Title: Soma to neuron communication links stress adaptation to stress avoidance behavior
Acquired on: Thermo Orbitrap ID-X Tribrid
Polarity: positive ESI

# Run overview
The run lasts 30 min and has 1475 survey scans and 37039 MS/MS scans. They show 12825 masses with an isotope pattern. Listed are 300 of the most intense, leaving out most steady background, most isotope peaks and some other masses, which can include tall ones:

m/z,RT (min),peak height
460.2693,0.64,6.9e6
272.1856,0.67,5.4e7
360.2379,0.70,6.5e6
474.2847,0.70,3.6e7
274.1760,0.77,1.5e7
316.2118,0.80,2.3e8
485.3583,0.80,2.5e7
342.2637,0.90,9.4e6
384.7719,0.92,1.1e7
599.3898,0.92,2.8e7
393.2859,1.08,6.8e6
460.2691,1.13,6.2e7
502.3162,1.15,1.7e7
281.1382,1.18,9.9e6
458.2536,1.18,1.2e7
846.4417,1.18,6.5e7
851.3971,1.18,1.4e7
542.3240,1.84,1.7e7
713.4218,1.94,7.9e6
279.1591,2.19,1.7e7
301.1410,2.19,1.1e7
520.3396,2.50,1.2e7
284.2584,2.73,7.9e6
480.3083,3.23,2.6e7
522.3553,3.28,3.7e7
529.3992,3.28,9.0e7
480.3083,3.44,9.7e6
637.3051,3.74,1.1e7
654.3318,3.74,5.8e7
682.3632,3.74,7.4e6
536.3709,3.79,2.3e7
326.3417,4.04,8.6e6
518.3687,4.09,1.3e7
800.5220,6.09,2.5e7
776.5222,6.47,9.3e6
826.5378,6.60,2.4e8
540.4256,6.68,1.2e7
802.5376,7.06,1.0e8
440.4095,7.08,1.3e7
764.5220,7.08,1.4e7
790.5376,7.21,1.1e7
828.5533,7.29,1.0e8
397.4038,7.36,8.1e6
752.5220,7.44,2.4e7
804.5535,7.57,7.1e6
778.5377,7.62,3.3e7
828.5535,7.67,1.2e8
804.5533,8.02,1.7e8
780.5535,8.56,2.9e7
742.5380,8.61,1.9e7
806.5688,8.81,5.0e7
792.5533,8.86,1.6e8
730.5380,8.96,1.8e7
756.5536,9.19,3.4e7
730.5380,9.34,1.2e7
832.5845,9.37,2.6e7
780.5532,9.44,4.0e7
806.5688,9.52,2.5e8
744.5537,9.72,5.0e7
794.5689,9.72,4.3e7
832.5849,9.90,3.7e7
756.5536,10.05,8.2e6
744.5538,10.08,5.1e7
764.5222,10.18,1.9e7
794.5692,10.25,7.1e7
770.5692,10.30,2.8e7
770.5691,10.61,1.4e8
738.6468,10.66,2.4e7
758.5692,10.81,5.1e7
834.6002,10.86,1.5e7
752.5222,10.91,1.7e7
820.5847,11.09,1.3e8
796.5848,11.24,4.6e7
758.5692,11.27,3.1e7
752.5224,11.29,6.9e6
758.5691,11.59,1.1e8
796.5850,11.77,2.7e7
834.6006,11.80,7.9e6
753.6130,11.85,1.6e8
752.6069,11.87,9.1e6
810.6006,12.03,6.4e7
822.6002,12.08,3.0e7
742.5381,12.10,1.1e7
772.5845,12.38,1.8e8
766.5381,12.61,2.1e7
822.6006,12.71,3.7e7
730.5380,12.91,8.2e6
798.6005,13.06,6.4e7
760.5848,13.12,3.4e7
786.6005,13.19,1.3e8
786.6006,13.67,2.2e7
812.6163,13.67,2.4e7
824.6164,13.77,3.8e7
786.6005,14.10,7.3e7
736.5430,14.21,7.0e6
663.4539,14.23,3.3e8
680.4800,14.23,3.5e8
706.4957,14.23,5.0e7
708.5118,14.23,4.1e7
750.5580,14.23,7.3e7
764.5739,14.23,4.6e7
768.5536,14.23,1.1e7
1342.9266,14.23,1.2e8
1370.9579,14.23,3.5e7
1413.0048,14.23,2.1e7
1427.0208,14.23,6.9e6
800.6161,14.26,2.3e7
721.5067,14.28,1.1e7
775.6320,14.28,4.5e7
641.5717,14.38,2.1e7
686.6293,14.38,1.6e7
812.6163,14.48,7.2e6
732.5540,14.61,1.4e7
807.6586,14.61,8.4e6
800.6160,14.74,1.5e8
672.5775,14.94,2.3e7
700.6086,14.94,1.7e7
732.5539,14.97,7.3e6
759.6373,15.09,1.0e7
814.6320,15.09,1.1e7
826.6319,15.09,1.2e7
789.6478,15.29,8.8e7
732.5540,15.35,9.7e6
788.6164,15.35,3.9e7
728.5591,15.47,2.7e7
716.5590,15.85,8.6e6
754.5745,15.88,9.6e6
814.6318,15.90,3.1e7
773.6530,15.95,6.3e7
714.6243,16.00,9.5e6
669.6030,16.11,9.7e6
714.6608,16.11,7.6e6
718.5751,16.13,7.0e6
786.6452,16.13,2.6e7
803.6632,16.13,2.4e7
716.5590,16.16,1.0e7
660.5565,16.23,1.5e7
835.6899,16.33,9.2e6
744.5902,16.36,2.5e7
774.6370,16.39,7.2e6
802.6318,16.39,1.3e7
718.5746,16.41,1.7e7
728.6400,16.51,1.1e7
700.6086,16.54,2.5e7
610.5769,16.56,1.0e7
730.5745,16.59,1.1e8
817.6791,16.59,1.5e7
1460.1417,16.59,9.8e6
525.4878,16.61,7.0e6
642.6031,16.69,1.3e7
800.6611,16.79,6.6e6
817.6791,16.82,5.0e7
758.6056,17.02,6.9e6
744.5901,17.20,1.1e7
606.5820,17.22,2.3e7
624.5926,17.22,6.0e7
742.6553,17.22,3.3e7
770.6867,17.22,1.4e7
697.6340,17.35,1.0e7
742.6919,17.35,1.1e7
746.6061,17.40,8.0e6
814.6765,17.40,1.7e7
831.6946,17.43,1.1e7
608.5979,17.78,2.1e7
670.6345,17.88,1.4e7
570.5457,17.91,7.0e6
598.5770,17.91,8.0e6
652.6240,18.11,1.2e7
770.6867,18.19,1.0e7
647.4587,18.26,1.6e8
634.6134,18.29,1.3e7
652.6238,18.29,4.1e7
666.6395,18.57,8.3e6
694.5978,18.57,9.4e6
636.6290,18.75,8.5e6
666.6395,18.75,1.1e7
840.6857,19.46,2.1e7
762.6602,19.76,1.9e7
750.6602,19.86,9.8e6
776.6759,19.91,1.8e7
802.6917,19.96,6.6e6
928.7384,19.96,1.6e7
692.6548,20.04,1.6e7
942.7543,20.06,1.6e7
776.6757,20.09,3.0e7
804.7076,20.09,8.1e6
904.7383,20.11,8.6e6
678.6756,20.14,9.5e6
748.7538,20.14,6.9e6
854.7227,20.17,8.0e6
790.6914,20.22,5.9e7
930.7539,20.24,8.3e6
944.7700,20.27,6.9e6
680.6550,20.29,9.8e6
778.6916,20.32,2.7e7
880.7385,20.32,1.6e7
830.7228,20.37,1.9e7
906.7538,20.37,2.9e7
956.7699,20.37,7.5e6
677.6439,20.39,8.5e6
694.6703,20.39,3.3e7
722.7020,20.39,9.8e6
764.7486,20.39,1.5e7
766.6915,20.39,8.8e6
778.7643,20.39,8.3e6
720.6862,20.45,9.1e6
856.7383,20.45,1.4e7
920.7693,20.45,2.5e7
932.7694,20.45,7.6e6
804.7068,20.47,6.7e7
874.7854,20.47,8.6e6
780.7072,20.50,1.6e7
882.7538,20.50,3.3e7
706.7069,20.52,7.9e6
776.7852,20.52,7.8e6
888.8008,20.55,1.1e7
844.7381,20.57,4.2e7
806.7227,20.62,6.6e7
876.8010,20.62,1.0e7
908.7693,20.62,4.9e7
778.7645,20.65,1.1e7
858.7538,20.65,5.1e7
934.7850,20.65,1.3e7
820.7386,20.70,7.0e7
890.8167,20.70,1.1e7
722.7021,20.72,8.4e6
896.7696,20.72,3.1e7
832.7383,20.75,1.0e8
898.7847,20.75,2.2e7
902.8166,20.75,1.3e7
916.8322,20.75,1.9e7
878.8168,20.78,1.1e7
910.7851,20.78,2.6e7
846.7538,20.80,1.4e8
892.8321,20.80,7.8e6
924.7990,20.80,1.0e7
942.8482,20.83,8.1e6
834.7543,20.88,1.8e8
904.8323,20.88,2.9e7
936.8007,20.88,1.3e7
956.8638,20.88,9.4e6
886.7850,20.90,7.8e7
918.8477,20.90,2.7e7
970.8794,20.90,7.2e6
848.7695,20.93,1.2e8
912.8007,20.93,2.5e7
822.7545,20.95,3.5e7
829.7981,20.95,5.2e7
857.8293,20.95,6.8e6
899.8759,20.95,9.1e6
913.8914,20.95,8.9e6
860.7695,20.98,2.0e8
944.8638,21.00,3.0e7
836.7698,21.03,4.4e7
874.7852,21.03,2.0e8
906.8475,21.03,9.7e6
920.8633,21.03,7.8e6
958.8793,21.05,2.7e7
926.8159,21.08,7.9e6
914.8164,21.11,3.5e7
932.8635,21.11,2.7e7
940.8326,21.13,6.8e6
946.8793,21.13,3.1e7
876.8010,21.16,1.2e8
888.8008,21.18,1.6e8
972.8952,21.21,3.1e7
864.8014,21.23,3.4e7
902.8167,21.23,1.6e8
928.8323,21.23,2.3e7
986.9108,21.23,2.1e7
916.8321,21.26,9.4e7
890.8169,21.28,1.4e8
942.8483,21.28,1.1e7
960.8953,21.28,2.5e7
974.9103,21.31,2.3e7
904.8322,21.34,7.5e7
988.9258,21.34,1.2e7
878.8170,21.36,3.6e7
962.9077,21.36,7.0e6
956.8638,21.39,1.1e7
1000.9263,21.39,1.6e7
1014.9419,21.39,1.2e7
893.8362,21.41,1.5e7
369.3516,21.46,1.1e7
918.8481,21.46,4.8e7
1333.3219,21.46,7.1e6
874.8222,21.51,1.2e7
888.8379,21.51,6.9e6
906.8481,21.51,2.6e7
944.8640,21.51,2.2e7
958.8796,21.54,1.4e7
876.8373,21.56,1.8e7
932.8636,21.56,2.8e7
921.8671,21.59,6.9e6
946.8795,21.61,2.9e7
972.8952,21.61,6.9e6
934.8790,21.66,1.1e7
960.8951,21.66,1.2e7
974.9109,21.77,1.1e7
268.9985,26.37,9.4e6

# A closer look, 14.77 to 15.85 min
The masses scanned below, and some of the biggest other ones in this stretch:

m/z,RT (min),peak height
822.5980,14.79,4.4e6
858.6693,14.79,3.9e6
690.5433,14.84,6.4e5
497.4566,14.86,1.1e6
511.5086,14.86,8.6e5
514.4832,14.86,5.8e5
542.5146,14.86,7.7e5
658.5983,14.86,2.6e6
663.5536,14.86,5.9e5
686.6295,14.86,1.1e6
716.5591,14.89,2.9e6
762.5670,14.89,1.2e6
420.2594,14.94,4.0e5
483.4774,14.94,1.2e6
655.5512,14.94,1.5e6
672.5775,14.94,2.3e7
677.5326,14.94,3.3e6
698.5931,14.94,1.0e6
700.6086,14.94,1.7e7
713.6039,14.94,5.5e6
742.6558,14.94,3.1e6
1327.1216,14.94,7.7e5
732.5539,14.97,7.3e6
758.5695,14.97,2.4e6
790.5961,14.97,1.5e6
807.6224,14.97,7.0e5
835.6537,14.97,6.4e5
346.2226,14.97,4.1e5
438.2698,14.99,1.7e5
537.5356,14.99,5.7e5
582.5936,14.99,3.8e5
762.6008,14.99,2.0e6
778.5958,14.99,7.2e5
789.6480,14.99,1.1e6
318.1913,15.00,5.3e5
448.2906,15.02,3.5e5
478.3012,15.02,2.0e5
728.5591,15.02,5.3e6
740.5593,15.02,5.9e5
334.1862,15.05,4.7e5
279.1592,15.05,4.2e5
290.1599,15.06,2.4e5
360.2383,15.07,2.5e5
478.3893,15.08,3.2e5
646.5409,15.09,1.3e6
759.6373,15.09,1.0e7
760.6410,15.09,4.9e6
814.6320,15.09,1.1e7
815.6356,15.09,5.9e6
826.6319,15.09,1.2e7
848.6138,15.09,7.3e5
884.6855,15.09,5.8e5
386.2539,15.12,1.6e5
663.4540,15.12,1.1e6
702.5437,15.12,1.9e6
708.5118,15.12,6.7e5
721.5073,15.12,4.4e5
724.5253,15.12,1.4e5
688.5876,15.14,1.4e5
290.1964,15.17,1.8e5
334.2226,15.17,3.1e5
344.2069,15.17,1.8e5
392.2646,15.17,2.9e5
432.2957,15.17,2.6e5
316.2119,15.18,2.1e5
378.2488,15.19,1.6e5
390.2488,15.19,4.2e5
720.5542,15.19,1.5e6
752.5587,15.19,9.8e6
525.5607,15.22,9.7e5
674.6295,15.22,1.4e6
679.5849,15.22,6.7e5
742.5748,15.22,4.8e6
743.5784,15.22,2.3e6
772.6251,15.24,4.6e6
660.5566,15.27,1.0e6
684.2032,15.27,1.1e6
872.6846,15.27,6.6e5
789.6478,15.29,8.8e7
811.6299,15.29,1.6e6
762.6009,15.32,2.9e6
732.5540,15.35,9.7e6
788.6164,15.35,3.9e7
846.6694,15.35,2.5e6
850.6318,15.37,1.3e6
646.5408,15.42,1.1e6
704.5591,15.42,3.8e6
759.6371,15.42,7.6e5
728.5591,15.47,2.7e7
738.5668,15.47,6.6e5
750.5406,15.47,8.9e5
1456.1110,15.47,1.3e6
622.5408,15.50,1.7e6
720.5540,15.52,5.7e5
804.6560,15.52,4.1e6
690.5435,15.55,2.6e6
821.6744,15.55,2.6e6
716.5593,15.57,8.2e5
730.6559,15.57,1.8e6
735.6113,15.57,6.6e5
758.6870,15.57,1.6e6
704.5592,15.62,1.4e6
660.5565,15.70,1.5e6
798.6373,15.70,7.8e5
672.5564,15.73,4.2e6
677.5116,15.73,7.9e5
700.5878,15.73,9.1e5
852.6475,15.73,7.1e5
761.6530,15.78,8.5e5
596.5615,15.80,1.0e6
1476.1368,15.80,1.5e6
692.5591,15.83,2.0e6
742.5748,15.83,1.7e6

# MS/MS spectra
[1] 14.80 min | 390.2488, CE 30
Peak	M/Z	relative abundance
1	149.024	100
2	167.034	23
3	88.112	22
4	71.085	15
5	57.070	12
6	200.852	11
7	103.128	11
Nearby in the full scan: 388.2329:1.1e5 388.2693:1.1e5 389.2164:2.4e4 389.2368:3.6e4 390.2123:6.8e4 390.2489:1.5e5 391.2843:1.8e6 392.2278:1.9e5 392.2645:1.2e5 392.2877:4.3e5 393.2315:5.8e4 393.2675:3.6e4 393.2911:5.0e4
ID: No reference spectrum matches. No formula scored well. Small ions: 88.112 C5H14N+, 71.085 C5H11+, 57.070 C4H9+.

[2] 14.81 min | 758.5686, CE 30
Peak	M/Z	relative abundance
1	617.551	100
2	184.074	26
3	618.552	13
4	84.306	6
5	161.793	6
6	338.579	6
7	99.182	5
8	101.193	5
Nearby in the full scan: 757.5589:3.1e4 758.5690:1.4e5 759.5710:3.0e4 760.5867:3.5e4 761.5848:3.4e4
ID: Ion formula C42H81NO8P+; adduct and structure open. Class: Glycerophospholipids.
Fragment ions: 184.074 C5H15NO4P+

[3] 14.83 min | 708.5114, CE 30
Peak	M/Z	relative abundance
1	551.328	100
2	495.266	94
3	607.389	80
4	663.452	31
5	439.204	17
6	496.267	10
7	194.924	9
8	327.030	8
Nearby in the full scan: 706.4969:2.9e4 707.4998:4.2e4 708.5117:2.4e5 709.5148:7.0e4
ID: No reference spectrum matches. Ranked ion formulas (unconfirmed): C44H71NO4P+, score 0.22. Precursor loses C2H7N to 663.452.

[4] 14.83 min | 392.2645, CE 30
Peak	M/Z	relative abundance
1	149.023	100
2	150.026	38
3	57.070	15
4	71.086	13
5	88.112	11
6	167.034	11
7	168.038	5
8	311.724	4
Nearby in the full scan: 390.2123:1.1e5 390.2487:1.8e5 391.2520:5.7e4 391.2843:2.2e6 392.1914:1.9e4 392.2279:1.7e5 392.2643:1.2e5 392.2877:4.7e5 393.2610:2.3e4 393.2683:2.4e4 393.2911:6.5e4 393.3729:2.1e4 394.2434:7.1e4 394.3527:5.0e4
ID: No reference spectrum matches. No formula scored well. Small ions: 88.112 C5H14N+, 71.086 C5H11+, 57.070 C4H9+. The spectrum may be mixed.

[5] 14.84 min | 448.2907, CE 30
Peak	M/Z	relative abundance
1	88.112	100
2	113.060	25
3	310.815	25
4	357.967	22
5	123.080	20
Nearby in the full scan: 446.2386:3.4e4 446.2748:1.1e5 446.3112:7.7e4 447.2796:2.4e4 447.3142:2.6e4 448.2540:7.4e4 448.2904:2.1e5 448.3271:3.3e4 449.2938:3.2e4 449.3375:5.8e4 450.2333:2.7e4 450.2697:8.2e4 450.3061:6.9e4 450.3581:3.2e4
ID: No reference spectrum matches. Ranked ion formulas (unconfirmed): C22H42NO8+, score 0.60. If C22H42NO8+: assigned ions: 123.080 C8H11O+, 113.060 C6H9O2+.

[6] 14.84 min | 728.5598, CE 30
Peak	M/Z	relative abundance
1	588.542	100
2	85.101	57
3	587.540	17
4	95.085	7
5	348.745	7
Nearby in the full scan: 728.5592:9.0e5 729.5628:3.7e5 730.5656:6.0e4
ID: Ion formula C41H79NO7P+; adduct and structure open. This scan alone may not settle the call.

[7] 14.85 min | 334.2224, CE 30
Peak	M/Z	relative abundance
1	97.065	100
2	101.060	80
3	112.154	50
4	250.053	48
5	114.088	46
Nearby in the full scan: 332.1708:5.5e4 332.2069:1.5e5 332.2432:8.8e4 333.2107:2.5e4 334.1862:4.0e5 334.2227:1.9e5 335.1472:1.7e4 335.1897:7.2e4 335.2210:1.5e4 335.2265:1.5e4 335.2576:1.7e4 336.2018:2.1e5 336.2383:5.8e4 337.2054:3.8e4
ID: Best ion formula, uncertain: C16H32NO6+. The spectrum may be mixed.
Fragment ions: 101.060 C5H9O2+ | 97.065 C6H9O+

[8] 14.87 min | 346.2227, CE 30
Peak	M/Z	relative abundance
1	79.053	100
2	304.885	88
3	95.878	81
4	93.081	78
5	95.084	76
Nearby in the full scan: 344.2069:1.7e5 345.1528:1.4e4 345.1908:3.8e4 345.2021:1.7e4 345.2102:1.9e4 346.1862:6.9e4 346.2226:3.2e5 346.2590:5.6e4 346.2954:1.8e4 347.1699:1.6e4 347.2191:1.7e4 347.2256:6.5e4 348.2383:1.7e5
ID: Best ion formula, uncertain: C17H32NO6+. This scan alone may not settle the call. Some main peaks are unassigned, so the spectrum may be mixed.

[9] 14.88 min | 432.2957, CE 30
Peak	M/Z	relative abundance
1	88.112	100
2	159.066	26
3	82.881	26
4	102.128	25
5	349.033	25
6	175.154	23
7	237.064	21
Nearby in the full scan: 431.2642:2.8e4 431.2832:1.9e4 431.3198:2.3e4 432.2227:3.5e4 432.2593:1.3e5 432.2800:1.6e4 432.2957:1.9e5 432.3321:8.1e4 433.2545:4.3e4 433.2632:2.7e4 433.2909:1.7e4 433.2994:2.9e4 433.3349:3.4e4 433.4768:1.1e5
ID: Best ion formula, uncertain: C22H42NO7+. This scan alone may not settle the call. The spectrum may be mixed.
Fragment ions: 102.128 C6H16N+ | 88.112 C5H14N+

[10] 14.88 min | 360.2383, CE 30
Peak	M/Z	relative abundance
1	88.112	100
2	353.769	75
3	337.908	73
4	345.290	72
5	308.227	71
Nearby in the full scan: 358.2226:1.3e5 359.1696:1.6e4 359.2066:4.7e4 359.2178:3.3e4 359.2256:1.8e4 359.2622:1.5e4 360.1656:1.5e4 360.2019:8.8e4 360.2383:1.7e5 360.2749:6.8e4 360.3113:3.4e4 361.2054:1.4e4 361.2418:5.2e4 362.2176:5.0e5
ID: Best ion formula, uncertain: C18H34NO6+. This scan alone may not settle the call. Some main peaks are unassigned, so the spectrum may be mixed. The spectrum may be mixed.

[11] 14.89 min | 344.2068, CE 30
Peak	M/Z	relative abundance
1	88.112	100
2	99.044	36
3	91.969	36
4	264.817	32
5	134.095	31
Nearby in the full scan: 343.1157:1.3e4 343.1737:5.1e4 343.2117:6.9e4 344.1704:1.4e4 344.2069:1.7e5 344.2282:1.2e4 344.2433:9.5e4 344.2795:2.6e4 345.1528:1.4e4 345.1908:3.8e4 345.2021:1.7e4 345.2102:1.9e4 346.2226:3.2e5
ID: Best ion formula, uncertain: C17H30NO6+. Another ion of the same compound would help confirm this.
Fragment ions: 99.044 C5H7O2+ | 88.112 C5H14N+

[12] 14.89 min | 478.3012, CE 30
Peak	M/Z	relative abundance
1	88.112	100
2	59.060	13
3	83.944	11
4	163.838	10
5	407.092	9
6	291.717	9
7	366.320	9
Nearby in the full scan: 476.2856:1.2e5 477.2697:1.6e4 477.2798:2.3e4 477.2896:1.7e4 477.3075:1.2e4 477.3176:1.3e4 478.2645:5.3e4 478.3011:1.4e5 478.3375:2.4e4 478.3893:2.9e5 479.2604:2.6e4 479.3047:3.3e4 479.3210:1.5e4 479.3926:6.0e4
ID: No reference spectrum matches. No formula scored well. Small ions: 88.112 C5H14N+, 59.060 C2H7N2+. The spectrum may be mixed.

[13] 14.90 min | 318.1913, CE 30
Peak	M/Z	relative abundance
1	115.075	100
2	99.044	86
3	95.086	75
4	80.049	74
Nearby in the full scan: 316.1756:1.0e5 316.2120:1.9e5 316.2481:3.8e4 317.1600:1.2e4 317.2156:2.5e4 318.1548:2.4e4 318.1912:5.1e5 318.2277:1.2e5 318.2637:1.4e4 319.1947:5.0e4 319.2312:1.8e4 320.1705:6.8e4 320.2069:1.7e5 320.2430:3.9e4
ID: Best ion formula, uncertain: C15H28NO6+. This scan alone may not settle the call.
Fragment ions: 115.075 C6H11O2+ | 99.044 C5H7O2+ | 95.086 C7H11+

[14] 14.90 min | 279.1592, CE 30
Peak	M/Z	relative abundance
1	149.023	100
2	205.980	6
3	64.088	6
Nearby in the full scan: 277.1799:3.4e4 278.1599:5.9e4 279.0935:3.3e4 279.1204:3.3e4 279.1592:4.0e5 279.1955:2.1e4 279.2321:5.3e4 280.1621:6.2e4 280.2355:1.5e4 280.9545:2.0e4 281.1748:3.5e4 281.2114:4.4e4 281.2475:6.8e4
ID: Best ion formula, uncertain: C16H23O4+. Class: Benzene and substituted derivatives.
Fragment ions: 149.023 C8H5O3+
Candidates for C16H22O4 [M+H]+, with the chance of each: 0.26 Dibutyl phthalate, CCCCOC(=O)c1ccccc1C(=O)OCCCC | 0.06 Diisobutyl phthalate, CC(C)COC(=O)c1ccccc1C(=O)OCC(C)C | 0.04 Octyl hydrogen phthalate, CCCCCCCCOC(=O)c1ccccc1C(=O)O | 0.64 other

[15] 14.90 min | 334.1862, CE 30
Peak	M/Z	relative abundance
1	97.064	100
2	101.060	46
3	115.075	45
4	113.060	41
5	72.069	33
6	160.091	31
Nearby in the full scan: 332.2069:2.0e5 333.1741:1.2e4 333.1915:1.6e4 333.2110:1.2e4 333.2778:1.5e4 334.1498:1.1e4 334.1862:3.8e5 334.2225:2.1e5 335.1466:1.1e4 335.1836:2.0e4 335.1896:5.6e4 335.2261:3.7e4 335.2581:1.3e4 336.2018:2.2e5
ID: C15H28NO7+; most likely C15H24O7 as [M+NH4]+. No structure assigned.
Fragment ions: 115.075 C6H11O2+ | 113.060 C6H9O2+ | 101.060 C5H9O2+ | 97.064 C6H9O+

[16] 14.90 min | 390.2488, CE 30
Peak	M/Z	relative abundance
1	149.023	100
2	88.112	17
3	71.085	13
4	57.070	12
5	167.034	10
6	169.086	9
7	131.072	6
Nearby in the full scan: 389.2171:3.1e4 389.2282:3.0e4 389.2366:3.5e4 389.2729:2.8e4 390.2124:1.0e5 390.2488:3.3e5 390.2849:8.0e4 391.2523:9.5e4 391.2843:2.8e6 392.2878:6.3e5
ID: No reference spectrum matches. No formula scored well. Small ions: 88.112 C5H14N+, 71.085 C5H11+, 57.070 C4H9+.

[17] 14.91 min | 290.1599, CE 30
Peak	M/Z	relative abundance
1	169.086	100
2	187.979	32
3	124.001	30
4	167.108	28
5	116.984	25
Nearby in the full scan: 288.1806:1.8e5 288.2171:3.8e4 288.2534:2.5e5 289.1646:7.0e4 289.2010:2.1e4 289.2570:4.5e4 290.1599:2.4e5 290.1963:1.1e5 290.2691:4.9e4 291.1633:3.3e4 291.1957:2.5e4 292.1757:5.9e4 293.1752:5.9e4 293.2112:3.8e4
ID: C13H24NO6+; most likely C13H20O6 as [M+NH4]+. No structure assigned. This scan alone may not settle the call.
Fragment ions: 169.086 C9H13O3+

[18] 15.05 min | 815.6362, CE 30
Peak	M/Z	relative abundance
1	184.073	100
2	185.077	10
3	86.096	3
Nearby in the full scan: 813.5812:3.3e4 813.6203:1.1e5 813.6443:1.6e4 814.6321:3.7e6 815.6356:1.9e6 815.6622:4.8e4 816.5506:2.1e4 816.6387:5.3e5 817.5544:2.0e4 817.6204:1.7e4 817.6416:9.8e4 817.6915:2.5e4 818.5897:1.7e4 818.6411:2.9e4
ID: Probably PC 38:2, C46H88NO8P, as [M+H]+. What was isolated is the M+1 isotope of that ion.

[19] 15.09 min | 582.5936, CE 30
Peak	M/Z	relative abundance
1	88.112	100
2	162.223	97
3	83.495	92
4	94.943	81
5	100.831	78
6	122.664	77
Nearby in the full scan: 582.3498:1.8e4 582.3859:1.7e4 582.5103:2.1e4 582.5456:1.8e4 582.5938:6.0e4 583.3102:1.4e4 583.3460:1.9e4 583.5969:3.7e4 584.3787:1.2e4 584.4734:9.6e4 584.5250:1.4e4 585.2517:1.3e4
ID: Best ion formula, uncertain: C36H76N3O2+. This scan alone may not settle the call. Some main peaks are unassigned, so the spectrum may be mixed. The spectrum may be mixed.

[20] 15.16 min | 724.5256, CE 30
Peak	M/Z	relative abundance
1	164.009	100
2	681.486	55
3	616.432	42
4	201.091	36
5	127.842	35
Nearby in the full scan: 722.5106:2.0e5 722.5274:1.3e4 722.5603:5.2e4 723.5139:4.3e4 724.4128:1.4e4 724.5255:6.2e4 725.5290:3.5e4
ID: Probably PE O-34:2, C39H76NO7P, as [M+Na]+. Another ion of the same compound would help confirm this.
Fragment ions: 201.091 C13H13O2+

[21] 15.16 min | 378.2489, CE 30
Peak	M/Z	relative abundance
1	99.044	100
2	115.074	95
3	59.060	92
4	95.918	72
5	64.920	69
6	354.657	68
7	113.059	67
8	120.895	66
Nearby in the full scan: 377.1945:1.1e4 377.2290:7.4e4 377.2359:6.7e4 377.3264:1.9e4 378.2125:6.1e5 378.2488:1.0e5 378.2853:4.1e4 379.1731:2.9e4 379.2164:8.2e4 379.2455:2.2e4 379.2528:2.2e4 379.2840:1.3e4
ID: Ion formula C18H36NO7+; adduct and structure open. This scan alone may not settle the call. Some main peaks are unassigned, so the spectrum may be mixed. The spectrum may be mixed.

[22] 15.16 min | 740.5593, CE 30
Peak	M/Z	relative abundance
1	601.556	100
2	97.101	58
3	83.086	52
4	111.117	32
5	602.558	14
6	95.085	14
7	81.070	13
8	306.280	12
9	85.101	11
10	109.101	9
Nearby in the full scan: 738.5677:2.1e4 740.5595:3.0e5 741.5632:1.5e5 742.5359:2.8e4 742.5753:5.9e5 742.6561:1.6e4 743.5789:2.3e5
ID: Ion formula C42H79NO7P+; adduct and structure open. Class: Glycerophospholipids. This scan alone may not settle the call.
Fragment ions: 601.556 C40H73O3+ | 111.117 C8H15+ | 109.101 C8H13+ | 97.101 C7H13+ | 95.085 C7H11+ | 85.101 C6H13+ | 83.086 C6H11+ | 81.070 C6H9+

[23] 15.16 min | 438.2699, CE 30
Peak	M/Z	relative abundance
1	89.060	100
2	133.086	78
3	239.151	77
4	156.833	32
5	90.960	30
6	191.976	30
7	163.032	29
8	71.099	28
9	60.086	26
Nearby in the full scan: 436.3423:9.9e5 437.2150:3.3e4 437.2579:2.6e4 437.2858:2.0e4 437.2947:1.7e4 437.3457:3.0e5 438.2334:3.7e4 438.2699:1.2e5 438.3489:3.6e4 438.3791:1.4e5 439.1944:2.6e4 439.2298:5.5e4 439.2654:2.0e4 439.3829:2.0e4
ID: Best ion formula, uncertain: C20H40NO9+. Another ion of the same compound would help confirm this. The spectrum may be mixed.
Fragment ions: 239.151 C13H21NO3+• | 133.086 C6H13O3+ | 89.060 C4H9O2+

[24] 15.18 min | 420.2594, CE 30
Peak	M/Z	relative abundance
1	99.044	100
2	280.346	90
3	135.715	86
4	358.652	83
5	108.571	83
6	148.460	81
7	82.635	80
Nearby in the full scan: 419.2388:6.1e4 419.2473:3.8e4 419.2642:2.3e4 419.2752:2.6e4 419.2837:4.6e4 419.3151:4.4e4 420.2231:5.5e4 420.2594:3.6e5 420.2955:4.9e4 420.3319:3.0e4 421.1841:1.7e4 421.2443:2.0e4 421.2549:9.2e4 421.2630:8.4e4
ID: Best ion formula, uncertain: C20H38NO8+. This scan alone may not settle the call. Some main peaks are unassigned, so the spectrum may be mixed.

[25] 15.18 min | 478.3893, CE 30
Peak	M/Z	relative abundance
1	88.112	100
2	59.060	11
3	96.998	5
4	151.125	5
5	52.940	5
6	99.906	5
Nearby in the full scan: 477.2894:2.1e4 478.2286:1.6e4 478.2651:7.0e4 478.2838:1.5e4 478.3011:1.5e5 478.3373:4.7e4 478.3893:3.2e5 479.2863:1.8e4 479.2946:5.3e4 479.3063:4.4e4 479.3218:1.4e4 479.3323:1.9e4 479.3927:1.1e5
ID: Ion formula C29H52NO4+; adduct and structure open. This scan alone may not settle the call. The spectrum may be mixed.
Fragment ions: 88.112 C5H14N+

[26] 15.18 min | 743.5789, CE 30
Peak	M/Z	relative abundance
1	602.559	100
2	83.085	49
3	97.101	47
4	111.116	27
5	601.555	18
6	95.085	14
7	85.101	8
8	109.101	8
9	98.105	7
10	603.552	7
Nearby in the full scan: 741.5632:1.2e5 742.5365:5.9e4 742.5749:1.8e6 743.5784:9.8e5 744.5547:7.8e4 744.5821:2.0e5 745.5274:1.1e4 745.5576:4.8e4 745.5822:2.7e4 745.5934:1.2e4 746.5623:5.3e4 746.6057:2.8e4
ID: Best ion formula, uncertain: C42H81NO7P+. What was isolated is the M+1 isotope of that ion.

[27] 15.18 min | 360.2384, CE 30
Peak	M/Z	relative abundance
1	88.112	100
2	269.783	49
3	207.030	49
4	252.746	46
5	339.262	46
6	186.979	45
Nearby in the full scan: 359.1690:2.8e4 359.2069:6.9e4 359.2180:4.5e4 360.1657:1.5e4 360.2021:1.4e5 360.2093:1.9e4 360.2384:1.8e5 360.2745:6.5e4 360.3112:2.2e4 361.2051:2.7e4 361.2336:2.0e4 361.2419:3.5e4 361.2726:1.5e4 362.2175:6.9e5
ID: Best ion formula, uncertain: C18H34NO6+. Another ion of the same compound would help confirm this. Some main peaks are unassigned, so the spectrum may be mixed. The spectrum may be mixed.

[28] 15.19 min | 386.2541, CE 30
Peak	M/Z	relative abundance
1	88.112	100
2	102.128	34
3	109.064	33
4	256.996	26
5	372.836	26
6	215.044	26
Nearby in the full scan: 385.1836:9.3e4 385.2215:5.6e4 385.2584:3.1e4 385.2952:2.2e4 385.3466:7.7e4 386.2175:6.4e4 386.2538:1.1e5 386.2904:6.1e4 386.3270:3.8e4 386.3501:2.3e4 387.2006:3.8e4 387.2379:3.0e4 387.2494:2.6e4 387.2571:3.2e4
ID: Best ion formula, uncertain: C20H36NO6+. This scan alone may not settle the call. The spectrum may be mixed.
Fragment ions: 109.064 C7H9O+ | 102.128 C6H16N+ | 88.112 C5H14N+

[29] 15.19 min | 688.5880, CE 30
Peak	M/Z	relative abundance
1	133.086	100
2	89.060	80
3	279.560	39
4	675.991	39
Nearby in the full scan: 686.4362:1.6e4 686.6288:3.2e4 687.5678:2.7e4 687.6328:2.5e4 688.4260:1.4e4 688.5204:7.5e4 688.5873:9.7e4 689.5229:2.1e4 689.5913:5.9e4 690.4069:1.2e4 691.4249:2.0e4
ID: Best ion formula, uncertain: C43H78NO5+. This scan alone may not settle the call.

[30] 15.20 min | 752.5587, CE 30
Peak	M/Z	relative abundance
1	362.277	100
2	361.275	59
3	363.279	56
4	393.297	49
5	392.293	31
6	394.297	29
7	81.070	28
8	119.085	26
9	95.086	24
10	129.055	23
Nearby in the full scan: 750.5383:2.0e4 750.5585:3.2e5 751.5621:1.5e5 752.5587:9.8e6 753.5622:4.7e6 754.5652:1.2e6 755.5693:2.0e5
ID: Ion formula C43H79NO7P+; adduct and structure open. Class: Glycerophospholipids.
Fragment ions: 392.293 C20H43NO4P+ | 129.055 C6H9O3+ | 119.085 C9H11+ | 95.086 C7H11+ | 81.070 C6H9+

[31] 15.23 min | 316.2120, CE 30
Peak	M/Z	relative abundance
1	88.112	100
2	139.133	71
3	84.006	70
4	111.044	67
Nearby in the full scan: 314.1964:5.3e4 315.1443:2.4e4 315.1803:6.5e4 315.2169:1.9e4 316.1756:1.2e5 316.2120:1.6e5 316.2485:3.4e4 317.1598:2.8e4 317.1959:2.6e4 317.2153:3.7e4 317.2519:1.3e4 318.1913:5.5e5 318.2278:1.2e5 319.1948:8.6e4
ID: Ion formula C16H30NO5+; adduct and structure open. This scan alone may not settle the call.
Fragment ions: 111.044 C6H7O2+ | 88.112 C5H14N+

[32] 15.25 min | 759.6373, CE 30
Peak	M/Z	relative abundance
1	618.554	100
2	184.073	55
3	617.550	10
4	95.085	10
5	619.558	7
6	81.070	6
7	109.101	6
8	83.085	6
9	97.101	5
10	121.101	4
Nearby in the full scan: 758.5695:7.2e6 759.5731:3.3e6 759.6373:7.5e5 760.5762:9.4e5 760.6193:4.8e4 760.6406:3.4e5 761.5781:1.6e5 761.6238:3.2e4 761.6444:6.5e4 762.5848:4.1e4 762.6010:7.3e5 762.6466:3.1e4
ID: Best ion formula, uncertain: C43H88N2O6P+. The spectrum may be mixed.

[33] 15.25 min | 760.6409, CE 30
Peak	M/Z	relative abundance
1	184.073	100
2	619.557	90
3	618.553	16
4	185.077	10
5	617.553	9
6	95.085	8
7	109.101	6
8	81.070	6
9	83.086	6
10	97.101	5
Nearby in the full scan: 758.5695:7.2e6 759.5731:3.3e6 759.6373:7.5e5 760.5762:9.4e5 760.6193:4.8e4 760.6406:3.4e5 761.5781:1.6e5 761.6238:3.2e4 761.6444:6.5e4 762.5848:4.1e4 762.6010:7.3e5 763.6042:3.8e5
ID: [M+H]+ of SM 38:1;O2, C43H87N2O6P. What was isolated is the M+1 isotope of that ion. The spectrum may be mixed.

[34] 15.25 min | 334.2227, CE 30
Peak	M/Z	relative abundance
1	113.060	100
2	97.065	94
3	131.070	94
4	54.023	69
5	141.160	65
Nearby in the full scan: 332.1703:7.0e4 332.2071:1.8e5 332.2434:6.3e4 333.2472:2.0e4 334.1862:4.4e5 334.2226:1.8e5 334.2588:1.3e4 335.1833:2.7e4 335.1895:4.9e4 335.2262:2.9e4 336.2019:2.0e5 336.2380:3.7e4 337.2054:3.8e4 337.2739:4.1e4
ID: Ion formula C16H32NO6+; adduct and structure open. This scan alone may not settle the call. The spectrum may be mixed.
Fragment ions: 131.070 C6H11O3+ | 113.060 C6H9O2+ | 97.065 C6H9O+

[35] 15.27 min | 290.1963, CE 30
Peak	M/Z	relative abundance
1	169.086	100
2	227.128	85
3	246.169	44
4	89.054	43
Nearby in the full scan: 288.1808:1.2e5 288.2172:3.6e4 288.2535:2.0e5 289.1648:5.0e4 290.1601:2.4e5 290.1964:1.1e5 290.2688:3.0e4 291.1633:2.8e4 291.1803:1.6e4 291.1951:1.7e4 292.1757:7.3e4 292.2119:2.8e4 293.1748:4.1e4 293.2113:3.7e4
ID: Best ion formula, uncertain: C14H28NO5+. The spectrum may be mixed.

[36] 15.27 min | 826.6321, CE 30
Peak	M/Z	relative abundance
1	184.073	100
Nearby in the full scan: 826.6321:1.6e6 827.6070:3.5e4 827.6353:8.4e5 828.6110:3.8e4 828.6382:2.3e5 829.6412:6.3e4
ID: Best ion formula, uncertain: C45H90NNaO8P+. Another ion of the same compound would help confirm this.

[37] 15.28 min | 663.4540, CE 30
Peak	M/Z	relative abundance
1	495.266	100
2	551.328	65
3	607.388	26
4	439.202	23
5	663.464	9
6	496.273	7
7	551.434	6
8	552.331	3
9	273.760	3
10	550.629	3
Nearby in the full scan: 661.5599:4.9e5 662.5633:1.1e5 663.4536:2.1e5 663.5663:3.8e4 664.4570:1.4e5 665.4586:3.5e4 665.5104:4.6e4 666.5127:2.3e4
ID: Likely Tris(2,4-di-tert-butylphenyl)phosphate, CC(C)(C)c1ccc(OP(=O)(Oc2ccc(C(C)(C)C)cc2C(C)(C)C)Oc2ccc(C(C)(C)C)cc2C(C)(C)C)c(C(C)(C)C)c1 (C42H63O4P, [M+H]+). Class: Organic phosphoric acids and derivatives.
Fragment ions: 551.328 C34H48O4P+ | 495.266 C30H40O4P+ | 439.202 C26H32O4P+
Candidates for C42H63O4P [M+H]+, with the chance of each: 0.82 Tris(2,4-di-tert-butylphenyl)phosphate, CC(C)(C)c1ccc(OP(=O)(Oc2ccc(C(C)(C)C)cc2C(C)(C)C)Oc2ccc(C(C)(C)C)cc2C(C)(C)C)c(C(C)(C)C)c1 | 0.18 other

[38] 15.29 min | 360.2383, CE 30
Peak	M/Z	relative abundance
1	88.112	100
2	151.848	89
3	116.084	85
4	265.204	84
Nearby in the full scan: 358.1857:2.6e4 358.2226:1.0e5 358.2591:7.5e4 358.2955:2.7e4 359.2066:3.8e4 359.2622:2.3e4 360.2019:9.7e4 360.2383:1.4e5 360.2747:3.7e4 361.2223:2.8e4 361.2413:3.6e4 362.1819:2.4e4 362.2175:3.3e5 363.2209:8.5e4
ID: Ion formula C18H34NO6+; adduct and structure open. This scan alone may not settle the call.
Fragment ions: 265.204 C16H27NO2+• | 88.112 C5H14N+

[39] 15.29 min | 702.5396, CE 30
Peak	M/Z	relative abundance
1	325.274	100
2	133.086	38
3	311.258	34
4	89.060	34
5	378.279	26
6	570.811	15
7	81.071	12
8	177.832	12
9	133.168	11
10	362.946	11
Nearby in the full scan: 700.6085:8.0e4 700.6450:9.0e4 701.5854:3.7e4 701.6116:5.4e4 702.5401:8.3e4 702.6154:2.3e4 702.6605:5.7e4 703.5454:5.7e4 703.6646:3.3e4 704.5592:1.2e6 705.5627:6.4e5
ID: Comes out with scan 20, and together they fit one molecule, C39H76NO7P, as [M+Na]+ there and [M+H]+ here. Going by this scan only: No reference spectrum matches. No formula scored well. Small ions: 133.086 C6H13O3+, 89.060 C4H9O2+. Commonly read as 133.086 (polyethylene glycol unit), 89.060 (polyethylene glycol unit), though other structures fit.

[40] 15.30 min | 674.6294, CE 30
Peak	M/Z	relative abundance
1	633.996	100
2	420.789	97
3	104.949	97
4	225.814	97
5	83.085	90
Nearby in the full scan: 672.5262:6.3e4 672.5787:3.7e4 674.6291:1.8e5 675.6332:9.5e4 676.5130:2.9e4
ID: Likely inorganic or metal-containing ion.

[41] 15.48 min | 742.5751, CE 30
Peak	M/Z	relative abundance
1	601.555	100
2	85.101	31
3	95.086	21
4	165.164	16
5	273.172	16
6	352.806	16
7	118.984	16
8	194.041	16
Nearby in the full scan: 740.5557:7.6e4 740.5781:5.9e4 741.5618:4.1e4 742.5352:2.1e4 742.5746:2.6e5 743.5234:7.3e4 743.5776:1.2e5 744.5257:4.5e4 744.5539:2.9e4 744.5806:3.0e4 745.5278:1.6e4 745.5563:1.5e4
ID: Tentatively the lipid PE 37:1 (C42H82NO8P, [M+H-H2O]+).
Fragment ions: 601.555 C40H73O3+ | 273.172 C17H23NO2+• | 165.164 C12H21+ | 95.086 C7H11+ | 85.101 C6H13+

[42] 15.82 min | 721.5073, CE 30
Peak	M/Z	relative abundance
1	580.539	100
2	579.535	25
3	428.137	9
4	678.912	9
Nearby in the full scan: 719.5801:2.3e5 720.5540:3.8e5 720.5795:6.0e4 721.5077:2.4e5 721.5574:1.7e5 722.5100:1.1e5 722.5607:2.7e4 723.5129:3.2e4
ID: Best ion formula, uncertain: C44H70N2O4P+. Another ion of the same compound would help confirm this. Some main peaks are unassigned, so the spectrum may be mixed.

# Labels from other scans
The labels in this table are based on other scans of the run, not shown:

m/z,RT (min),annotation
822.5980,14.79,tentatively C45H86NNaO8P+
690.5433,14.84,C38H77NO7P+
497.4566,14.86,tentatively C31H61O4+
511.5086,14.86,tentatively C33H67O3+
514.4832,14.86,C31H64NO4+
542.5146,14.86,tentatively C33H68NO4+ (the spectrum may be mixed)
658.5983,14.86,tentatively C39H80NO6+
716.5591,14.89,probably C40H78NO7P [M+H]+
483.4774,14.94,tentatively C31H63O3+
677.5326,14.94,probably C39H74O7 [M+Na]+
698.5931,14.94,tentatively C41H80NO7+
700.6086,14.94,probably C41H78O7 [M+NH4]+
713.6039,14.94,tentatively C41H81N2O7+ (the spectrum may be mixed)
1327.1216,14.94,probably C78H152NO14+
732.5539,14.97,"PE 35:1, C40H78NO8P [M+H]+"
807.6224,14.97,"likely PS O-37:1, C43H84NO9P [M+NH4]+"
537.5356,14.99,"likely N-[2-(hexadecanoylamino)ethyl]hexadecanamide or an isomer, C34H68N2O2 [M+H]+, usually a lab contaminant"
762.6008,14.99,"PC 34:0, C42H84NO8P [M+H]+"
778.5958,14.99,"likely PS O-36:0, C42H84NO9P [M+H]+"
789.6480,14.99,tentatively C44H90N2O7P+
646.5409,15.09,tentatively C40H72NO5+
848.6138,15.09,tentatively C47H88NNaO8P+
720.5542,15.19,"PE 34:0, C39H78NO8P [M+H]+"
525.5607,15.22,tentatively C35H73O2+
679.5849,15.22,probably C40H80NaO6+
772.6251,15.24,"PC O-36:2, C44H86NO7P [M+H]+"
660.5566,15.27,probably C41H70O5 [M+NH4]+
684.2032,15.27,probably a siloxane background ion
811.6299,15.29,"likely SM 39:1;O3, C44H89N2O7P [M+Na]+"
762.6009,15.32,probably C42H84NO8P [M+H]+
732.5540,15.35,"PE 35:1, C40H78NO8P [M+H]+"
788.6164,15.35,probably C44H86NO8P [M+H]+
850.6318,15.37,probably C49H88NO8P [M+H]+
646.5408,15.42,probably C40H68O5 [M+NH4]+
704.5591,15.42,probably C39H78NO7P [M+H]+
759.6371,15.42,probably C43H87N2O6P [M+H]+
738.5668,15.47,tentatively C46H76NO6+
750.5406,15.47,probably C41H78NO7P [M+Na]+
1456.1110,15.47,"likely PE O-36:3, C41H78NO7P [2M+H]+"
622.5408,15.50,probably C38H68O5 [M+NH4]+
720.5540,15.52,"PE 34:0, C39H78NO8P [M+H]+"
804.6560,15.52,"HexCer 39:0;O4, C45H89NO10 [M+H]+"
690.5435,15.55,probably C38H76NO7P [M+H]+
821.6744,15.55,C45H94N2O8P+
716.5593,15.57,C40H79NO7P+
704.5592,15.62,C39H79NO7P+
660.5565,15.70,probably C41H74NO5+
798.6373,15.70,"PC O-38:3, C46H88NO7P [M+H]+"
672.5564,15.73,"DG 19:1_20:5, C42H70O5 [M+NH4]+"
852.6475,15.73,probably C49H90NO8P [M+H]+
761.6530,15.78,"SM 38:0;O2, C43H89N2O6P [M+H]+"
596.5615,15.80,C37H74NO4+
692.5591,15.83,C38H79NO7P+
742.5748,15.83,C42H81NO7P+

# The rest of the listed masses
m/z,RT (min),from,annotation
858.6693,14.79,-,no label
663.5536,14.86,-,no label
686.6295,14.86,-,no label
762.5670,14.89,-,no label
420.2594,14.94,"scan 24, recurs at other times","tentatively C20H38NO8+ (the spectrum may be mixed) (perhaps background, or a peak's tail)"
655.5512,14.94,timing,probably [M+H]+ of the molecule that gives 677.5326 (C39H74O7)
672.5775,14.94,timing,probably [M+NH4]+ of the molecule that gives 677.5326 (C39H74O7)
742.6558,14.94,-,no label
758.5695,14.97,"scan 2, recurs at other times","C42H81NO8P+ (perhaps background, or a peak's tail)"
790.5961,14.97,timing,probably [M+H]+ of the molecule that gives 807.6224 (likely PS O-37:1)
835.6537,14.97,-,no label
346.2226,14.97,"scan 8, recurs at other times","tentatively C17H32NO6+ (the spectrum may be mixed) (perhaps background, or a peak's tail)"
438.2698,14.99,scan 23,tentatively C20H40NO9+ (the spectrum may be mixed)
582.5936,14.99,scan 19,tentatively C36H76N3O2+ (the spectrum may be mixed)
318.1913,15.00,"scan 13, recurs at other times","tentatively C15H28NO6+ (perhaps background, or a peak's tail)"
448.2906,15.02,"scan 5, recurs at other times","no label (perhaps background, or a peak's tail)"
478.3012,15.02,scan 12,no label
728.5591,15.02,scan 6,probably C41H79NO7P+
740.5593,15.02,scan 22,probably C42H79NO7P+
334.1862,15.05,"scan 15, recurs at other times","probably C15H24O7 [M+NH4]+ (perhaps background, or a peak's tail)"
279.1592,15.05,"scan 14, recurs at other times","tentatively C16H23O4+ (perhaps background, or a peak's tail)"
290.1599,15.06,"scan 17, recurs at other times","probably C13H20O6 [M+NH4]+ (perhaps background, or a peak's tail)"
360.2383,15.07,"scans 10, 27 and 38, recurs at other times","tentatively C18H34NO6+ (the spectrum may be mixed) (perhaps background, or a peak's tail)"
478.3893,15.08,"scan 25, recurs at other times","probably C29H52NO4+ (the spectrum may be mixed) (perhaps background, or a peak's tail)"
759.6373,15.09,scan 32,tentatively C43H88N2O6P+ (the spectrum may be mixed)
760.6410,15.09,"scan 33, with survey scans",probably an isotope peak of 759.6373
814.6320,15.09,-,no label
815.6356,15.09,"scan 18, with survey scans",probably an isotope peak of 814.6320
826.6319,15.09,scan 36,tentatively C45H90NNaO8P+
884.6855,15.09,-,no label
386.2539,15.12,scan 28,tentatively C20H36NO6+ (the spectrum may be mixed)
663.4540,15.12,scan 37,"likely Tris(2,4-di-tert-butylphenyl)phosphate, C42H63O4P [M+H]+, usually a lab contaminant"
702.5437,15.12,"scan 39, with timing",probably [M+H]+ of the molecule that gives 724.5253 (likely PE O-34:2)
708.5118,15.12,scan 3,no label
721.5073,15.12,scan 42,tentatively C44H70N2O4P+ (the spectrum may be mixed)
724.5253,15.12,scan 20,"likely PE O-34:2, C39H76NO7P [M+Na]+"
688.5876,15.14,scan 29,tentatively C43H78NO5+
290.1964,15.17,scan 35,tentatively C14H28NO5+ (the spectrum may be mixed)
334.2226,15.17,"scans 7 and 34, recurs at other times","tentatively C16H32NO6+ (the spectrum may be mixed) (perhaps background, or a peak's tail)"
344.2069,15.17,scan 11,tentatively C17H30NO6+
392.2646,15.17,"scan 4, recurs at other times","no label (perhaps background, or a peak's tail)"
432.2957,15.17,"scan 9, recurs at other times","tentatively C22H42NO7+ (the spectrum may be mixed) (perhaps background, or a peak's tail)"
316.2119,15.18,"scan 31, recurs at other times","probably C16H30NO5+ (perhaps background, or a peak's tail)"
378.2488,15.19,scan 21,probably C18H36NO7+ (the spectrum may be mixed)
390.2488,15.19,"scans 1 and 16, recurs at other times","no label (perhaps background, or a peak's tail)"
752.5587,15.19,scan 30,C43H79NO7P+
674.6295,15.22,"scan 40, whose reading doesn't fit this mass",no label
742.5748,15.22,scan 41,"tentatively PE 37:1, C42H82NO8P [M+H-H2O]+"
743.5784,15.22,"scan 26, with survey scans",probably an isotope peak of 742.5748
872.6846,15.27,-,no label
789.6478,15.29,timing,probably [M+H]+ of the molecule that gives 811.6299 (likely SM 39:1;O3)
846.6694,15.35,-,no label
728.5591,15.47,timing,probably [M+H]+ of the molecule that gives 1456.1110 (likely PE O-36:3)
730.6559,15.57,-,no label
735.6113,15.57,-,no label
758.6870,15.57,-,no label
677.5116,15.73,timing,probably [M+Na]+ of the molecule that gives 672.5564 (DG 19:1_20:5)
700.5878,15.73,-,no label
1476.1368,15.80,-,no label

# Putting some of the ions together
- At 14.94 min, 3 masses probably come from one molecule, C39H74O7: 677.5326 [M+Na]+, 655.5512 [M+H]+ and 672.5775 [M+NH4]+.
- At 14.97 min, 2 masses probably come from one molecule, likely PS O-37:1 (C43H84NO9P): 807.6224 [M+NH4]+ and 790.5961 [M+H]+.
- At 15.12 min, 2 masses probably come from one molecule, likely PE O-34:2 (C39H76NO7P): 724.5253 [M+Na]+ and 702.5437 [M+H]+.
- At 15.29 min, 2 masses probably come from one molecule, likely SM 39:1;O3 (C44H89N2O7P): 811.6299 [M+Na]+ and 789.6478 [M+H]+.
- At 15.47 min, 2 masses probably come from one molecule, likely PE O-36:3 (C41H78NO7P): 1456.1110 [2M+H]+ and 728.5591 [M+H]+.
- At 15.73 min, 2 masses probably come from one molecule, DG 19:1_20:5 (C42H70O5): 672.5564 [M+NH4]+ and 677.5116 [M+Na]+.